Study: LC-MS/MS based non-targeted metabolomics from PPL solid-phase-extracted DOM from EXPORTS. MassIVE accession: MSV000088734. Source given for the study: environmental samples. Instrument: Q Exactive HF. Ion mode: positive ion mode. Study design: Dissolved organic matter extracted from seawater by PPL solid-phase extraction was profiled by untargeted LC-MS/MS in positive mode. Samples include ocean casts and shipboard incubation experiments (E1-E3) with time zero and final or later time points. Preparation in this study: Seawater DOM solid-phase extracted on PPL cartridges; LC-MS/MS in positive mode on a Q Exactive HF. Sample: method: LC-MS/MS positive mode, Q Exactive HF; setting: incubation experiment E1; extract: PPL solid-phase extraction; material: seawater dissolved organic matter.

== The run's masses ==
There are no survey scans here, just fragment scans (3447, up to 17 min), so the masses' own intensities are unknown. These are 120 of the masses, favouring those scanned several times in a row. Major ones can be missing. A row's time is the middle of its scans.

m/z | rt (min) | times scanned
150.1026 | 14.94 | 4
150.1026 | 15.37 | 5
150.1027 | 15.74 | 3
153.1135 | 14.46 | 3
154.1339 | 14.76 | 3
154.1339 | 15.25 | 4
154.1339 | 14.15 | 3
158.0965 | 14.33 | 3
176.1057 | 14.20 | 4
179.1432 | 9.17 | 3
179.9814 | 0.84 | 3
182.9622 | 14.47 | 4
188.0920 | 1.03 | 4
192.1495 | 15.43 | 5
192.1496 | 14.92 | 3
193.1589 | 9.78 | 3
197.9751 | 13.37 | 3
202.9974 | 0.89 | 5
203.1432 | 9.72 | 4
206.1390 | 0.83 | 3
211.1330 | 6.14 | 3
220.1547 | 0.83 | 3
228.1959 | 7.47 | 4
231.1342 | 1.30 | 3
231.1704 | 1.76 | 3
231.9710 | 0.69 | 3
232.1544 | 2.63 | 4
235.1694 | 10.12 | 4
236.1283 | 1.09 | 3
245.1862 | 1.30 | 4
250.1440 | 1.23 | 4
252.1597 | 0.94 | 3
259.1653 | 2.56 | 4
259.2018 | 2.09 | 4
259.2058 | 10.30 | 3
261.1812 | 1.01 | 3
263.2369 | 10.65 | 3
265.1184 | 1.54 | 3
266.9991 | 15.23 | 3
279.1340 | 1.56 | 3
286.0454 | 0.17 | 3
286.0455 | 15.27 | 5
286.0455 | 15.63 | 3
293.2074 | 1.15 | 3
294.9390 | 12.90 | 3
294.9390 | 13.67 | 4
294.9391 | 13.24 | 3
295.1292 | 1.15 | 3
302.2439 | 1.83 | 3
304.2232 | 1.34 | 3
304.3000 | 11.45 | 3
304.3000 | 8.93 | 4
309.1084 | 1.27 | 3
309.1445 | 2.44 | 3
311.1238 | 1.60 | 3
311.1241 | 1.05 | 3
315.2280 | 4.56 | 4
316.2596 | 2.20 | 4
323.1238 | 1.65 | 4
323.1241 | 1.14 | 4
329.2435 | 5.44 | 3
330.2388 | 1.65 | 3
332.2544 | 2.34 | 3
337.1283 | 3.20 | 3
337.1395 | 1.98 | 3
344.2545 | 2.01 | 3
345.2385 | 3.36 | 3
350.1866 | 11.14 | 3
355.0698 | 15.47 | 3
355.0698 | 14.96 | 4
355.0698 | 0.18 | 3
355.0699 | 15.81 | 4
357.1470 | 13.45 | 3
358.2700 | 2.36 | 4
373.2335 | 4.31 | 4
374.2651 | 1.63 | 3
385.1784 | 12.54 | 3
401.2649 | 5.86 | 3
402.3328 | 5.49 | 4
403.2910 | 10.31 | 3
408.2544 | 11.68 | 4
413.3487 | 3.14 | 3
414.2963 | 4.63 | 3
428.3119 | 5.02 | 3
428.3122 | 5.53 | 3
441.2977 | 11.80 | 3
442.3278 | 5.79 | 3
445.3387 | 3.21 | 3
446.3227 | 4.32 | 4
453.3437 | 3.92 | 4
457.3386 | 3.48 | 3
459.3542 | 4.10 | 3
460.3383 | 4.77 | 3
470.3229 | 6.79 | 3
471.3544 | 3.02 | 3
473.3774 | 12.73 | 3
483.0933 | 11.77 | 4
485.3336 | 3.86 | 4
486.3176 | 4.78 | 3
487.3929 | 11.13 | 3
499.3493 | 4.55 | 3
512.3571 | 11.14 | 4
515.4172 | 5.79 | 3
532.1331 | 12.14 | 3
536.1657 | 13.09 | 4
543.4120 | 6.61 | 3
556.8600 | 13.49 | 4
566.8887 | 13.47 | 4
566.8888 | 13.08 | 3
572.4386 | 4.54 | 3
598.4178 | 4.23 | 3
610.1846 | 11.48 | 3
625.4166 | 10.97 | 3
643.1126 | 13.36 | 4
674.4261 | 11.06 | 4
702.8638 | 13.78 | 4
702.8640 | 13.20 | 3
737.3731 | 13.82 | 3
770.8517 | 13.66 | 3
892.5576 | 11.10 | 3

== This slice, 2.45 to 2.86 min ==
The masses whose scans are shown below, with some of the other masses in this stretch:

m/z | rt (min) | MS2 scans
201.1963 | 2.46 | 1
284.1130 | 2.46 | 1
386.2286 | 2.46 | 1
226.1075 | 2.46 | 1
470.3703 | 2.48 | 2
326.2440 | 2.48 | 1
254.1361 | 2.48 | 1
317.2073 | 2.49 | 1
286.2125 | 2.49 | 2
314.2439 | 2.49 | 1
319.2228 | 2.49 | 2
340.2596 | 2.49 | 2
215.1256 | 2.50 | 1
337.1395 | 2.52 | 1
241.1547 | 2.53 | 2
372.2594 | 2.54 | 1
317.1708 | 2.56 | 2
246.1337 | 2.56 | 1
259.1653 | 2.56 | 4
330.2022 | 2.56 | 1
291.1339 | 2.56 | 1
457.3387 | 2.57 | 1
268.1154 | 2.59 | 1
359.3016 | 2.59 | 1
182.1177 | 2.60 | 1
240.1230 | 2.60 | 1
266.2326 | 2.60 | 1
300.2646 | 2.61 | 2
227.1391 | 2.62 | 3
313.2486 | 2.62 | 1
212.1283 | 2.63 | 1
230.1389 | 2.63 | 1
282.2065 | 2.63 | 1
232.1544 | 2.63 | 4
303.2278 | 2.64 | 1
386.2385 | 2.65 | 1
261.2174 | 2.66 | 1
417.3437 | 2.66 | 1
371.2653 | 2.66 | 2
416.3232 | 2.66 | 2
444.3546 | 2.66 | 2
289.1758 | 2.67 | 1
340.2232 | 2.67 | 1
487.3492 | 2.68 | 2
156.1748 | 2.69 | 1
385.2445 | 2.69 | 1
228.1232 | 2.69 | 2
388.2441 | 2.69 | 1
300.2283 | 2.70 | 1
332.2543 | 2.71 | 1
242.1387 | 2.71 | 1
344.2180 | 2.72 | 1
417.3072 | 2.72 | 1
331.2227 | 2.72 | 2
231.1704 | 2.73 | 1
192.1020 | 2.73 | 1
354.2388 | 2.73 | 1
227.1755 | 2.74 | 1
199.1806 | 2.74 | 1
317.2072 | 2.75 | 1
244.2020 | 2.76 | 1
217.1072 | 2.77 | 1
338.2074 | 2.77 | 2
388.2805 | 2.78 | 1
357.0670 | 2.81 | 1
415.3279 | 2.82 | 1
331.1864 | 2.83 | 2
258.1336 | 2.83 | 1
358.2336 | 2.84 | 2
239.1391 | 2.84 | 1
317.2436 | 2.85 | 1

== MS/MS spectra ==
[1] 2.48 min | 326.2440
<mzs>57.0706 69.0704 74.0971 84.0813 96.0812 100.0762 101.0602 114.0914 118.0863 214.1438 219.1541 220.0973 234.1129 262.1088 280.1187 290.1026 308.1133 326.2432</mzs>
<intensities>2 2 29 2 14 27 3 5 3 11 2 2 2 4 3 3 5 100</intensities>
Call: Composition C17H32N3O3+; not identified further. Estimated probability 0.91.
Annotated peaks:
  57.0706 C4H9+
  69.0704 C5H9+
  74.0971 C4H12N+
  84.0813 C5H10N+
  96.0812 C6H10N+
  100.0762 C5H10NO+
  101.0602 C5H9O2+
  114.0914 C6H12NO+
  118.0863 C5H12NO2+
  214.1438 C11H20NO3+
  326.2432 C17H32N3O3+ precursor

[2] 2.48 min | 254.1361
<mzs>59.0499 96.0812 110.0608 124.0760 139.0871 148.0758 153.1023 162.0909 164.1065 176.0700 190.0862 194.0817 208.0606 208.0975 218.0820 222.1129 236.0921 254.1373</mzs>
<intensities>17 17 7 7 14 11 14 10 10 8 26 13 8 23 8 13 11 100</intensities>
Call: Composition C11H21NNaO4+; not identified further. This ion alone may not settle the call.

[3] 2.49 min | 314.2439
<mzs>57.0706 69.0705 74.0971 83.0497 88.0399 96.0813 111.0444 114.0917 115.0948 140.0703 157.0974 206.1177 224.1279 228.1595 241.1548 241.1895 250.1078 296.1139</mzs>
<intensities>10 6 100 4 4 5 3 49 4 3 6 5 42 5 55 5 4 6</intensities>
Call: Ion formula probably C16H32N3O3+. Estimated probability 0.55.
Annotated peaks:
  57.0706 C4H9+
  69.0705 C5H9+
  74.0971 C4H12N+
  83.0497 C5H7O+
  96.0813 C6H10N+
  114.0917 C6H12NO+
  157.0974 C7H13N2O2+
  228.1595 C12H22NO3+ loss of C4H10N2
  241.1548 C12H21N2O3+ loss of C4H11N

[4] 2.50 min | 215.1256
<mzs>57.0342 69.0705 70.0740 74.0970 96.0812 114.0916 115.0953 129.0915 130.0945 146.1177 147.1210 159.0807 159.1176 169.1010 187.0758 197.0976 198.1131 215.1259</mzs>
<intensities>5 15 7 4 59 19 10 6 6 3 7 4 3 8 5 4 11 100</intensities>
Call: Ion formula probably C9H20NaO4+. This ion alone may not settle the call.

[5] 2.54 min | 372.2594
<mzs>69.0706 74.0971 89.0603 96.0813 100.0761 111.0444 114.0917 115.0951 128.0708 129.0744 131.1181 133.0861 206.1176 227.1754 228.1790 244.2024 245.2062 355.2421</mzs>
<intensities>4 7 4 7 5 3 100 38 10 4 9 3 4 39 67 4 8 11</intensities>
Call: Composition C16H38NO8+; not identified further. A better scan would help confirm this.

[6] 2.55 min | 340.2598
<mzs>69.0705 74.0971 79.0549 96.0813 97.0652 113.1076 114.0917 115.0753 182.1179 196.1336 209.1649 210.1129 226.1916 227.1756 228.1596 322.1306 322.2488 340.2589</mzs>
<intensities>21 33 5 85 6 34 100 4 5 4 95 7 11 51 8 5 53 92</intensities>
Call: Likely O=C1CCCCCNC(=O)CCCCCNC(=O)CCCCCN1 (C18H33N3O3, [M+H]+). Estimated probability 0.74. Likely class: Lactams.
Annotated peaks:
  69.0705 C5H9+
  74.0971 C4H12N+
  79.0549 C6H7+
  96.0813 C6H10N+
  97.0652 C6H9O+
  113.1076 C6H13N2+
  114.0917 C6H12NO+
  115.0753 C6H11O2+
  182.1179 C10H16NO2+
  196.1336 C11H18NO2+
  209.1649 C12H21N2O+
  210.1129 C11H16NO3+
  226.1916 C12H24N3O+
  227.1756 C12H23N2O2+
  228.1596 C12H22NO3+
  322.2488 C18H32N3O2+ loss of H2O
  340.2589 C18H34N3O3+ precursor
Ranked candidates for C18H33N3O3 [M+H]+:
  74% O=C1CCCCCNC(=O)CCCCCNC(=O)CCCCCN1
  26% something else

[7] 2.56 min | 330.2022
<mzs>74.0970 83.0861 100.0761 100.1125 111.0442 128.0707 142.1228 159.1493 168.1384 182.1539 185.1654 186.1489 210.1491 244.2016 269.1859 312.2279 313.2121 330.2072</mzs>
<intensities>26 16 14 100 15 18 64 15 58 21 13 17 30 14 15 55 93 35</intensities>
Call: Composition C15H28N3O5+; not identified further. A better scan would help confirm this. Estimated probability 0.96.
Annotated peaks:
  74.0970 C4H12N+
  83.0861 C6H11+
  100.0761 C5H10NO+
  100.1125 C6H14N+
  111.0442 C6H7O2+
  128.0707 C6H10NO2+
  142.1228 C8H16NO+
  159.1493 C8H19N2O+
  168.1384 C10H18NO+
  182.1539 C11H20NO+
  185.1654 C10H21N2O+
  186.1489 C10H20NO2+
  210.1491 C12H20NO2+
  269.1859 C14H25N2O3+ loss of CH3NO2
  330.2072 C15H28N3O5+ precursor

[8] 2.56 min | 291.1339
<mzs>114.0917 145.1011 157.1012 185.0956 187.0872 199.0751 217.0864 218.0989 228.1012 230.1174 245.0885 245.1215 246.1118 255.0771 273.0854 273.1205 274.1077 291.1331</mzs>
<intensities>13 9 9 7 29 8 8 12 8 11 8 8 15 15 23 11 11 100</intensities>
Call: Ion formula probably C15H19N2O4+. Estimated probability 0.65.
Annotated peaks:
  114.0917 C6H12NO+
  145.1011 C11H13+
  157.1012 C12H13+
  187.0872 C11H11N2O+
  199.0751 C13H11O2+ loss of C2H8N2O2
  217.0864 C13H13O3+ loss of C2H6N2O
  230.1174 C14H16NO2+ loss of CH3NO2
  274.1077 C15H16NO4+ loss of NH3
  291.1331 C15H19N2O4+ precursor

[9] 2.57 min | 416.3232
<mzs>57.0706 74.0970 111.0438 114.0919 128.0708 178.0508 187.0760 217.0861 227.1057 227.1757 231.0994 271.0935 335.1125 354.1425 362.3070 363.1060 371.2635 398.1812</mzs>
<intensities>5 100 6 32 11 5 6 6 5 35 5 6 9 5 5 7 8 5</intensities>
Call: By mass alone: 128.0708 C6H10NO2+, 114.0919 C6H12NO+, 74.0970 C4H12N+, 57.0706 C4H9+.

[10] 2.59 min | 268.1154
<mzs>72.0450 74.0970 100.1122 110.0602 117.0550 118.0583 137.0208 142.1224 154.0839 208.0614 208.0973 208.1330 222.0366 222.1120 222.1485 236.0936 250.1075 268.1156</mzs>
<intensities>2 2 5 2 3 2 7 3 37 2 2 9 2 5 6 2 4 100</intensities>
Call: Likely formula C11H19NO5 ([M+Na]+, ion C11H19NNaO5+). Estimated probability 0.95.
Annotated peaks:
  72.0450 C3H6NO+
  74.0970 C4H12N+
  100.1122 C6H14N+
  110.0602 C6H8NO+
  117.0550 C5H9O3+
  137.0208 C5H6NaO3+
  142.1224 C8H16NO+
  154.0839 C6H13NNaO2+
  208.0973 C11H14NO3+
  268.1156 C11H19NNaO5+ precursor

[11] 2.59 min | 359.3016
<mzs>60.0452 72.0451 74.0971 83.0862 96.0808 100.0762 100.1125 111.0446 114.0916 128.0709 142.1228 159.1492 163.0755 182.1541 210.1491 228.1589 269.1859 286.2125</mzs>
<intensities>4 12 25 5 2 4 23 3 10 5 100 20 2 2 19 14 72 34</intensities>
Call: Formula candidates: C18H39N4O3+, score 0.24. By mass alone: 159.1492 C8H19N2O+, 142.1228 C8H16NO+, 114.0916 C6H12NO+, 100.1125 C6H14N+, 74.0971 C4H12N+, 72.0451 C3H6NO+.

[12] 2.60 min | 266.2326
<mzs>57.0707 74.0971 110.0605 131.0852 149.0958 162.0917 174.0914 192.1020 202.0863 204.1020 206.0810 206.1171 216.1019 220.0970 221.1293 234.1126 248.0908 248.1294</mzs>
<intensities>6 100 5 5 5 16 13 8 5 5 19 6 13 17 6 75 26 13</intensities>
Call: Ion formula probably C13H32NO4+. This spectrum alone may not be enough to confirm it.

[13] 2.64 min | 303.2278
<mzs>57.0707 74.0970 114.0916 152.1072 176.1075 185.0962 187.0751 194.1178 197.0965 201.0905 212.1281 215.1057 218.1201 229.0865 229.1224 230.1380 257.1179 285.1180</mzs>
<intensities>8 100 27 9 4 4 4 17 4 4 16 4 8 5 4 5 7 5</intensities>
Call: Formula candidates: C15H31N2O4+, score 0.21. By mass alone: 114.0916 C6H12NO+, 74.0970 C4H12N+.

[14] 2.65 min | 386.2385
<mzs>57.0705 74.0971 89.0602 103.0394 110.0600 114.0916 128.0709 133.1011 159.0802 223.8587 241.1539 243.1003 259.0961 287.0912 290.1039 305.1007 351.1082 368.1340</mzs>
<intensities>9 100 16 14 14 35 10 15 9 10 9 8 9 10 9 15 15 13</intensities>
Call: Ion formula probably C16H36NO9+. A better scan would help confirm this. Estimated probability 0.83.
Annotated peaks:
  57.0705 C4H9+
  89.0602 C4H9O2+
  103.0394 C4H7O3+
  133.1011 C10H13+
  159.0802 C11H11O+

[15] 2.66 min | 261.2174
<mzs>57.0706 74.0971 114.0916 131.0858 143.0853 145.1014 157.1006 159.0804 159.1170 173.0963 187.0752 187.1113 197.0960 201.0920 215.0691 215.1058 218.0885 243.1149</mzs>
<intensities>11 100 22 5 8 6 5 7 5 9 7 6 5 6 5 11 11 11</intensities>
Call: Formula candidates: C13H29N2O3+, score 0.29. By mass alone: 114.0916 C6H12NO+, 74.0971 C4H12N+, 57.0706 C4H9+.

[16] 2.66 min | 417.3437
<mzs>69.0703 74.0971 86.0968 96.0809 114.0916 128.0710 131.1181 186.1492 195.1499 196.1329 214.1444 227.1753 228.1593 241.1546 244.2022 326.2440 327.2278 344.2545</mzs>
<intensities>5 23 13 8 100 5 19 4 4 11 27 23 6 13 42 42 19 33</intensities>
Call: Ion formula probably C21H45N4O4+. This ion alone may not settle the call. Estimated probability 0.69.
Annotated peaks:
  69.0703 C5H9+
  74.0971 C4H12N+
  86.0968 C5H12N+
  96.0809 C6H10N+
  114.0916 C6H12NO+
  128.0710 C6H10NO2+
  131.1181 C6H15N2O+
  186.1492 C10H20NO2+
  195.1499 C11H19N2O+
  196.1329 C11H18NO2+
  214.1444 C11H20NO3+
  227.1753 C12H23N2O2+
  228.1593 C12H22NO3+
  244.2022 C12H26N3O2+
  344.2545 C17H34N3O4+ loss of C4H11N

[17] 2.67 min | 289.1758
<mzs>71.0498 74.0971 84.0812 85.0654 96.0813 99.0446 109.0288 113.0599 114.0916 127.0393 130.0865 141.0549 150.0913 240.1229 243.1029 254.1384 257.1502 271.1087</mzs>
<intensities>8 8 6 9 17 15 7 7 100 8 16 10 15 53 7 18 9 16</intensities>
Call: Ion formula probably C13H25N2O5+. Estimated probability 0.80.
Annotated peaks:
  71.0498 C4H7O+
  74.0971 C4H12N+
  84.0812 C5H10N+
  85.0654 C5H9O+
  96.0813 C6H10N+
  99.0446 C5H7O2+
  109.0288 C6H5O2+
  113.0599 C6H9O2+
  114.0916 C6H12NO+
  127.0393 C6H7O3+
  130.0865 C6H12NO2+
  141.0549 C7H9O3+
  150.0913 C9H12NO+
  240.1229 C12H18NO4+
  257.1502 C12H21N2O4+ loss of CH4O

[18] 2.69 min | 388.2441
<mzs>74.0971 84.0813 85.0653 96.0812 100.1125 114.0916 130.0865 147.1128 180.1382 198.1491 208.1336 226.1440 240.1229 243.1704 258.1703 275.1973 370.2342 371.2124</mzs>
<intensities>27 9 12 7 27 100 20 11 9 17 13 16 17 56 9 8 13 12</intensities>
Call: Likely formula C18H33N3O6 ([M+H]+, ion C18H34N3O6+). Estimated probability 0.85. Likely class: Carboxylic acids and derivatives.
Annotated peaks:
  74.0971 C4H12N+
  84.0813 C5H10N+
  85.0653 C5H9O+
  96.0812 C6H10N+
  100.1125 C6H14N+
  114.0916 C6H12NO+
  130.0865 C6H12NO2+
  147.1128 C6H15N2O2+
  180.1382 C11H18NO+
  198.1491 C11H20NO2+
  208.1336 C12H18NO2+
  226.1440 C12H20NO3+
  240.1229 C12H18NO4+
  243.1704 C12H23N2O3+
  258.1703 C13H24NO4+
  275.1973 C13H27N2O4+
  370.2342 C18H32N3O5+ loss of H2O

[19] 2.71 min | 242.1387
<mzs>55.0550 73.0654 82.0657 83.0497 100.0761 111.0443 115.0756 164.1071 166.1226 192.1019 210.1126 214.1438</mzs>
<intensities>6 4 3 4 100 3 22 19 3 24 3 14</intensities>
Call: Composition C12H20NO4+; not identified further. Estimated probability 1.00.
Annotated peaks:
  55.0550 C4H7+
  73.0654 C4H9O+
  100.0761 C5H10NO+
  115.0756 C6H11O2+
  164.1071 C10H14NO+ loss of C2H6O3
  192.1019 C11H14NO2+
  214.1438 C11H20NO3+ loss of CO

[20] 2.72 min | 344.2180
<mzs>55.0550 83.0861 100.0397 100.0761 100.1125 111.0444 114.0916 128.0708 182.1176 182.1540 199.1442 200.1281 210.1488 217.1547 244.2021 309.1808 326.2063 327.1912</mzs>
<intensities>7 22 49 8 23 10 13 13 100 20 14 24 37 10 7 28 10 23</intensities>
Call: Composition C16H30N3O5+; not identified further. Estimated probability 1.00.
Annotated peaks:
  55.0550 C4H7+
  83.0861 C6H11+
  100.0397 C4H6NO2+
  100.0761 C5H10NO+
  100.1125 C6H14N+
  111.0444 C6H7O2+
  114.0916 C6H12NO+
  128.0708 C6H10NO2+
  182.1176 C10H16NO2+
  182.1540 C11H20NO+
  199.1442 C10H19N2O2+
  200.1281 C10H18NO3+
  210.1488 C12H20NO2+
  217.1547 C10H21N2O3+
  244.2021 C12H26N3O2+
  309.1808 C16H25N2O4+ loss of H2O + NH3

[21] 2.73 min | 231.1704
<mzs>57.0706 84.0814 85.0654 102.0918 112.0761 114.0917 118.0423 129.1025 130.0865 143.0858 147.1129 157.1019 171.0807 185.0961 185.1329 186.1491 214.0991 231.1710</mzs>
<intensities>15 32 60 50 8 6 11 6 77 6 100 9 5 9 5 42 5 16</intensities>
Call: Likely formula C11H22N2O3 ([M+H]+, ion C11H23N2O3+). Estimated probability 0.98.
Annotated peaks:
  57.0706 C4H9+
  84.0814 C5H10N+
  85.0654 C5H9O+
  102.0918 C5H12NO+
  112.0761 C6H10NO+
  114.0917 C6H12NO+
  118.0423 C8H6O+•
  129.1025 C6H13N2O+
  130.0865 C6H12NO2+
  147.1129 C6H15N2O2+ loss of C5H8O
  186.1491 C10H20NO2+ loss of CH3NO
  231.1710 C11H23N2O3+ precursor

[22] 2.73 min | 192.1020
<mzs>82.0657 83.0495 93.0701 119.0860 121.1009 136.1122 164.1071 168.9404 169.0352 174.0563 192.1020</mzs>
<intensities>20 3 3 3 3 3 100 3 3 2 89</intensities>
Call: Composition C11H14NO2+; not identified further. Estimated probability 1.00.
Annotated peaks:
  82.0657 C5H8N+
  164.1071 C10H14NO+ loss of CO
  192.1020 C11H14NO2+ precursor

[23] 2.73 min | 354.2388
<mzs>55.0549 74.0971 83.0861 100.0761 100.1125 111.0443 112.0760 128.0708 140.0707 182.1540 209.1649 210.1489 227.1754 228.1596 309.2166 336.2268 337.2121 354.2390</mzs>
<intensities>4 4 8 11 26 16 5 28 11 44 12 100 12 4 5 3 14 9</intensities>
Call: Composition C18H32N3O4+; not identified further. Estimated probability 0.99.
Annotated peaks:
  83.0861 C6H11+
  100.0761 C5H10NO+
  100.1125 C6H14N+
  111.0443 C6H7O2+
  112.0760 C6H10NO+
  128.0708 C6H10NO2+
  140.0707 C7H10NO2+
  182.1540 C11H20NO+
  209.1649 C12H21N2O+
  210.1489 C12H20NO2+
  227.1754 C12H23N2O2+
  228.1596 C12H22NO3+
  337.2121 C18H29N2O4+ loss of NH3
  354.2390 C18H32N3O4+ precursor

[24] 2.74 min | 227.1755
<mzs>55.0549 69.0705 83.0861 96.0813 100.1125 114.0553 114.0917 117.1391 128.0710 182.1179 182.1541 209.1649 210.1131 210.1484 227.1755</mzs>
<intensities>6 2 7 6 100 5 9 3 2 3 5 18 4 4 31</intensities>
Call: Composition C12H23N2O2+; not identified further. Estimated probability 0.98.
Annotated peaks:
  55.0549 C4H7+
  83.0861 C6H11+
  96.0813 C6H10N+
  100.1125 C6H14N+
  114.0553 C5H8NO2+
  114.0917 C6H12NO+
  182.1541 C11H20NO+ loss of CH3NO
  209.1649 C12H21N2O+ loss of H2O
  227.1755 C12H23N2O2+ precursor

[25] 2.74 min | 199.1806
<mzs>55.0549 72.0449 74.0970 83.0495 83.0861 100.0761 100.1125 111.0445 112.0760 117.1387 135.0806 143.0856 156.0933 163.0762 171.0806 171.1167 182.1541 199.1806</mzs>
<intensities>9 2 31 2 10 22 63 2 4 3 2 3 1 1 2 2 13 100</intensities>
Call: Likely formula C11H22N2O ([M+H]+, ion C11H23N2O+). Estimated probability 0.85.
Annotated peaks:
  55.0549 C4H7+
  74.0970 C4H12N+
  83.0861 C6H11+
  100.0761 C5H10NO+ loss of C6H13N
  100.1125 C6H14N+ loss of C5H9NO
  112.0760 C6H10NO+ loss of C5H13N
  117.1387 C6H17N2+ loss of C5H6O
  182.1541 C11H20NO+ loss of NH3
  199.1806 C11H23N2O+ precursor

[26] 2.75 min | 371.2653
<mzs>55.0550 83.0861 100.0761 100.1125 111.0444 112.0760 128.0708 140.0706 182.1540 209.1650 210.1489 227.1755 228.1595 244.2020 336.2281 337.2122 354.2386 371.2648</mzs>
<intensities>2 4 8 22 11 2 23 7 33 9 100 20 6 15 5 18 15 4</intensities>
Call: Composition C18H35N4O4+; not identified further. Estimated probability 1.00.
Annotated peaks:
  100.0761 C5H10NO+
  100.1125 C6H14N+
  111.0444 C6H7O2+
  128.0708 C6H10NO2+
  140.0706 C7H10NO2+
  182.1540 C11H20NO+
  209.1650 C12H21N2O+
  210.1489 C12H20NO2+
  227.1755 C12H23N2O2+
  228.1595 C12H22NO3+
  244.2020 C12H26N3O2+
  336.2281 C18H30N3O3+ loss of H2O + NH3
  354.2386 C18H32N3O4+ loss of NH3
  371.2648 C18H35N4O4+ precursor

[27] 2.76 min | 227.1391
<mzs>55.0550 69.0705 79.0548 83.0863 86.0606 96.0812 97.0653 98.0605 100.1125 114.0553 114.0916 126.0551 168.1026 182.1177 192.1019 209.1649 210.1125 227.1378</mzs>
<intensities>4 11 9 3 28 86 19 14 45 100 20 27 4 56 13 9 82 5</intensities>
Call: Composition C11H19N2O3+; not identified further. Estimated probability 1.00.
Annotated peaks:
  69.0705 C5H9+
  79.0548 C6H7+
  86.0606 C4H8NO+
  96.0812 C6H10N+
  97.0653 C6H9O+
  98.0605 C5H8NO+
  100.1125 C6H14N+
  114.0553 C5H8NO2+
  114.0916 C6H12NO+
  126.0551 C6H8NO2+
  182.1177 C10H16NO2+ loss of CH3NO
  192.1019 C11H14NO2+ loss of H2O + NH3
  210.1125 C11H16NO3+ loss of NH3
  227.1378 C11H19N2O3+ precursor

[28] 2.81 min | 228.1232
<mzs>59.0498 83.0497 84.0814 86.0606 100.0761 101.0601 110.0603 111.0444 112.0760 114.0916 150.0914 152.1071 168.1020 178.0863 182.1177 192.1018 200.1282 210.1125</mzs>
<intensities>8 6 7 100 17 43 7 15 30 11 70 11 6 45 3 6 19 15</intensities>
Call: Composition C11H18NO4+; not identified further. Estimated probability 1.00.
Annotated peaks:
  59.0498 C3H7O+
  83.0497 C5H7O+
  84.0814 C5H10N+
  86.0606 C4H8NO+
  100.0761 C5H10NO+
  101.0601 C5H9O2+
  110.0603 C6H8NO+
  111.0444 C6H7O2+
  112.0760 C6H10NO+
  114.0916 C6H12NO+
  150.0914 C9H12NO+ loss of C2H6O3
  152.1071 C9H14NO+ loss of C2H4O3
  168.1020 C9H14NO2+ loss of C2H4O2
  178.0863 C10H12NO2+
  192.1018 C11H14NO2+ loss of 2 H2O
  200.1282 C10H18NO3+ loss of CO
  210.1125 C11H16NO3+ loss of H2O

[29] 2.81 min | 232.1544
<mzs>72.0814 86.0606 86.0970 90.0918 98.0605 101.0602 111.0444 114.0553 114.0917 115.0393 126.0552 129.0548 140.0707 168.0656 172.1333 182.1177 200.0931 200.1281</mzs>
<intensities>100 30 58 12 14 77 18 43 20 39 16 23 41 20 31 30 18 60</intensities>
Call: Composition C11H22NO4+; not identified further. Estimated probability 1.00.
Annotated peaks:
  72.0814 C4H10N+
  86.0606 C4H8NO+
  86.0970 C5H12N+
  90.0918 C4H12NO+
  98.0605 C5H8NO+
  101.0602 C5H9O2+
  111.0444 C6H7O2+
  114.0553 C5H8NO2+
  114.0917 C6H12NO+
  115.0393 C5H7O3+
  126.0552 C6H8NO2+
  129.0548 C6H9O3+
  172.1333 C9H18NO2+ loss of C2H4O2
  182.1177 C10H16NO2+
  200.1281 C10H18NO3+ loss of CH4O

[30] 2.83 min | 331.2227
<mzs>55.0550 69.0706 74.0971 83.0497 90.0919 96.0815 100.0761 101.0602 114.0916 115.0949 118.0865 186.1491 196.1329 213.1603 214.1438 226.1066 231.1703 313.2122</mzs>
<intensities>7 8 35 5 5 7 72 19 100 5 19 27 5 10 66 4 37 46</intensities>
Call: Likely formula C16H30N2O5 ([M+H]+, ion C16H31N2O5+). Estimated probability 0.96.
Annotated peaks:
  55.0550 C4H7+
  69.0706 C5H9+
  74.0971 C4H12N+
  83.0497 C5H7O+
  90.0919 C4H12NO+
  96.0815 C6H10N+
  100.0761 C5H10NO+
  101.0602 C5H9O2+
  114.0916 C6H12NO+
  118.0865 C5H12NO2+
  186.1491 C10H20NO2+
  196.1329 C11H18NO2+
  213.1603 C11H21N2O2+
  214.1438 C11H20NO3+
  231.1703 C11H23N2O3+
  313.2122 C16H29N2O4+ loss of H2O

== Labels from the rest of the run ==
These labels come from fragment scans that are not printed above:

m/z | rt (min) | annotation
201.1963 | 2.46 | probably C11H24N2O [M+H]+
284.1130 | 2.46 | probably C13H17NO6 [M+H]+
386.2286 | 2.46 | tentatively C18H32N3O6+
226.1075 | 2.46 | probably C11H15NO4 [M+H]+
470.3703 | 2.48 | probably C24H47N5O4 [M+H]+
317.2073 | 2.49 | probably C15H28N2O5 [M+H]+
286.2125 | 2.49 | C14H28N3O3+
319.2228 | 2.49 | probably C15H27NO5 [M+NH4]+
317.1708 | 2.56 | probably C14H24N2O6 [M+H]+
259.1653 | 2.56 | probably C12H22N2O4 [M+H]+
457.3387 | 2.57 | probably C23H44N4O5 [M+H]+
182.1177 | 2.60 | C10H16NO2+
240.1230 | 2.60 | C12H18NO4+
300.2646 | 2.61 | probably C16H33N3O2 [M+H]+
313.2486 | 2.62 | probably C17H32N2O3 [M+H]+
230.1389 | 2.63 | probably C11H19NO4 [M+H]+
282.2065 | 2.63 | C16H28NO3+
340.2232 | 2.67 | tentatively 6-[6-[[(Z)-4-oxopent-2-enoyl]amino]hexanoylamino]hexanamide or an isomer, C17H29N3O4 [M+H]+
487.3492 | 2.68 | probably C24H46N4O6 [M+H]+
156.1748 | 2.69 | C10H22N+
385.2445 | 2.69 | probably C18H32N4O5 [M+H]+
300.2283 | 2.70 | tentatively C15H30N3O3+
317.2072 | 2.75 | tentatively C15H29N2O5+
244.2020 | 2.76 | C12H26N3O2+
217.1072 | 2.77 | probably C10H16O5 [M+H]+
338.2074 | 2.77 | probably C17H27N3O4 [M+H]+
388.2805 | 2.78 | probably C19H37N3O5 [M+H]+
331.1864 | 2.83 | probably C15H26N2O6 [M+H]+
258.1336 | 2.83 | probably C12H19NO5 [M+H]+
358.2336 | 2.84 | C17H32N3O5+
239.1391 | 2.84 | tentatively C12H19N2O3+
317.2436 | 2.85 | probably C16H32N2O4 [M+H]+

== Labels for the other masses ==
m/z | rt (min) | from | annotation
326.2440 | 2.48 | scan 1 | C17H32N3O3+
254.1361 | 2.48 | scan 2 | probably C11H21NNaO4+
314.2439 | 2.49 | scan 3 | tentatively C16H32N3O3+
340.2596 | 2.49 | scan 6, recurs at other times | likely O=C1CCCCCNC(=O)CCCCCNC(=O)CCCCCN1, C18H33N3O3 [M+H]+, usually a lab contaminant (perhaps background, or a peak's tail)
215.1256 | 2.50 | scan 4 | tentatively C9H20NaO4+
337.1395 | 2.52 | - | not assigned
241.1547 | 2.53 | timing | probably [M+H-H2O]+ of the molecule that gives 259.1653 (C12H22N2O4)
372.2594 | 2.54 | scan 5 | probably C16H38NO8+
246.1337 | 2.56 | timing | probably [M+H]+ of the molecule that gives 268.1154 (C11H19NO5)
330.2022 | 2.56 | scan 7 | probably C15H28N3O5+
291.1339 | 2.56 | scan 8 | tentatively C15H19N2O4+
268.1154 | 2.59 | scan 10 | probably C11H19NO5 [M+Na]+
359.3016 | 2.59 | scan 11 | not assigned
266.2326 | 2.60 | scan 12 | tentatively C13H32NO4+
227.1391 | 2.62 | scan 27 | C11H19N2O3+
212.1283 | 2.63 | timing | probably [M+H-H2O]+ of the molecule that gives 230.1389 (C11H19NO4)
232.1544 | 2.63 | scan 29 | C11H22NO4+
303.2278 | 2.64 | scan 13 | not assigned
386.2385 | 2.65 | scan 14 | tentatively C16H36NO9+
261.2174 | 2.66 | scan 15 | not assigned
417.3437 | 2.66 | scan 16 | tentatively C21H45N4O4+
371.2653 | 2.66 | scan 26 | C18H35N4O4+
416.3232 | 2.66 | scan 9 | not assigned
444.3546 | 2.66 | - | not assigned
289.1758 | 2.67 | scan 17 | tentatively C13H25N2O5+
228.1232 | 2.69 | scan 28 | C11H18NO4+
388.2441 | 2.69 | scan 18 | probably C18H33N3O6 [M+H]+
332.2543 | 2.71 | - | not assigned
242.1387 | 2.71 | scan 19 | C12H20NO4+
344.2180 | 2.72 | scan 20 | C16H30N3O5+
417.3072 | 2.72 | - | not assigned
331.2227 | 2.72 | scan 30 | probably C16H30N2O5 [M+H]+
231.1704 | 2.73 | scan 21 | probably C11H22N2O3 [M+H]+
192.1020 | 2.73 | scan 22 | C11H14NO2+
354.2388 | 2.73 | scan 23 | C18H32N3O4+
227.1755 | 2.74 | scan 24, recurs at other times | C12H23N2O2+ (perhaps background, or a peak's tail)
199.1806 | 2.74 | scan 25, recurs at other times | probably C11H22N2O [M+H]+ (perhaps background, or a peak's tail)
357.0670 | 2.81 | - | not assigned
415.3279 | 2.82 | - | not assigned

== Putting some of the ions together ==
- At 2.56 min, 2 masses probably come from one molecule, C12H22N2O4: 259.1653 [M+H]+ and 241.1547 [M+H-H2O]+.
- At 2.59 min, 2 masses probably come from one molecule, C11H19NO5: 268.1154 [M+Na]+ and 246.1337 [M+H]+.
- At 2.63 min, 2 masses probably come from one molecule, C11H19NO4: 230.1389 [M+H]+ and 212.1283 [M+H-H2O]+.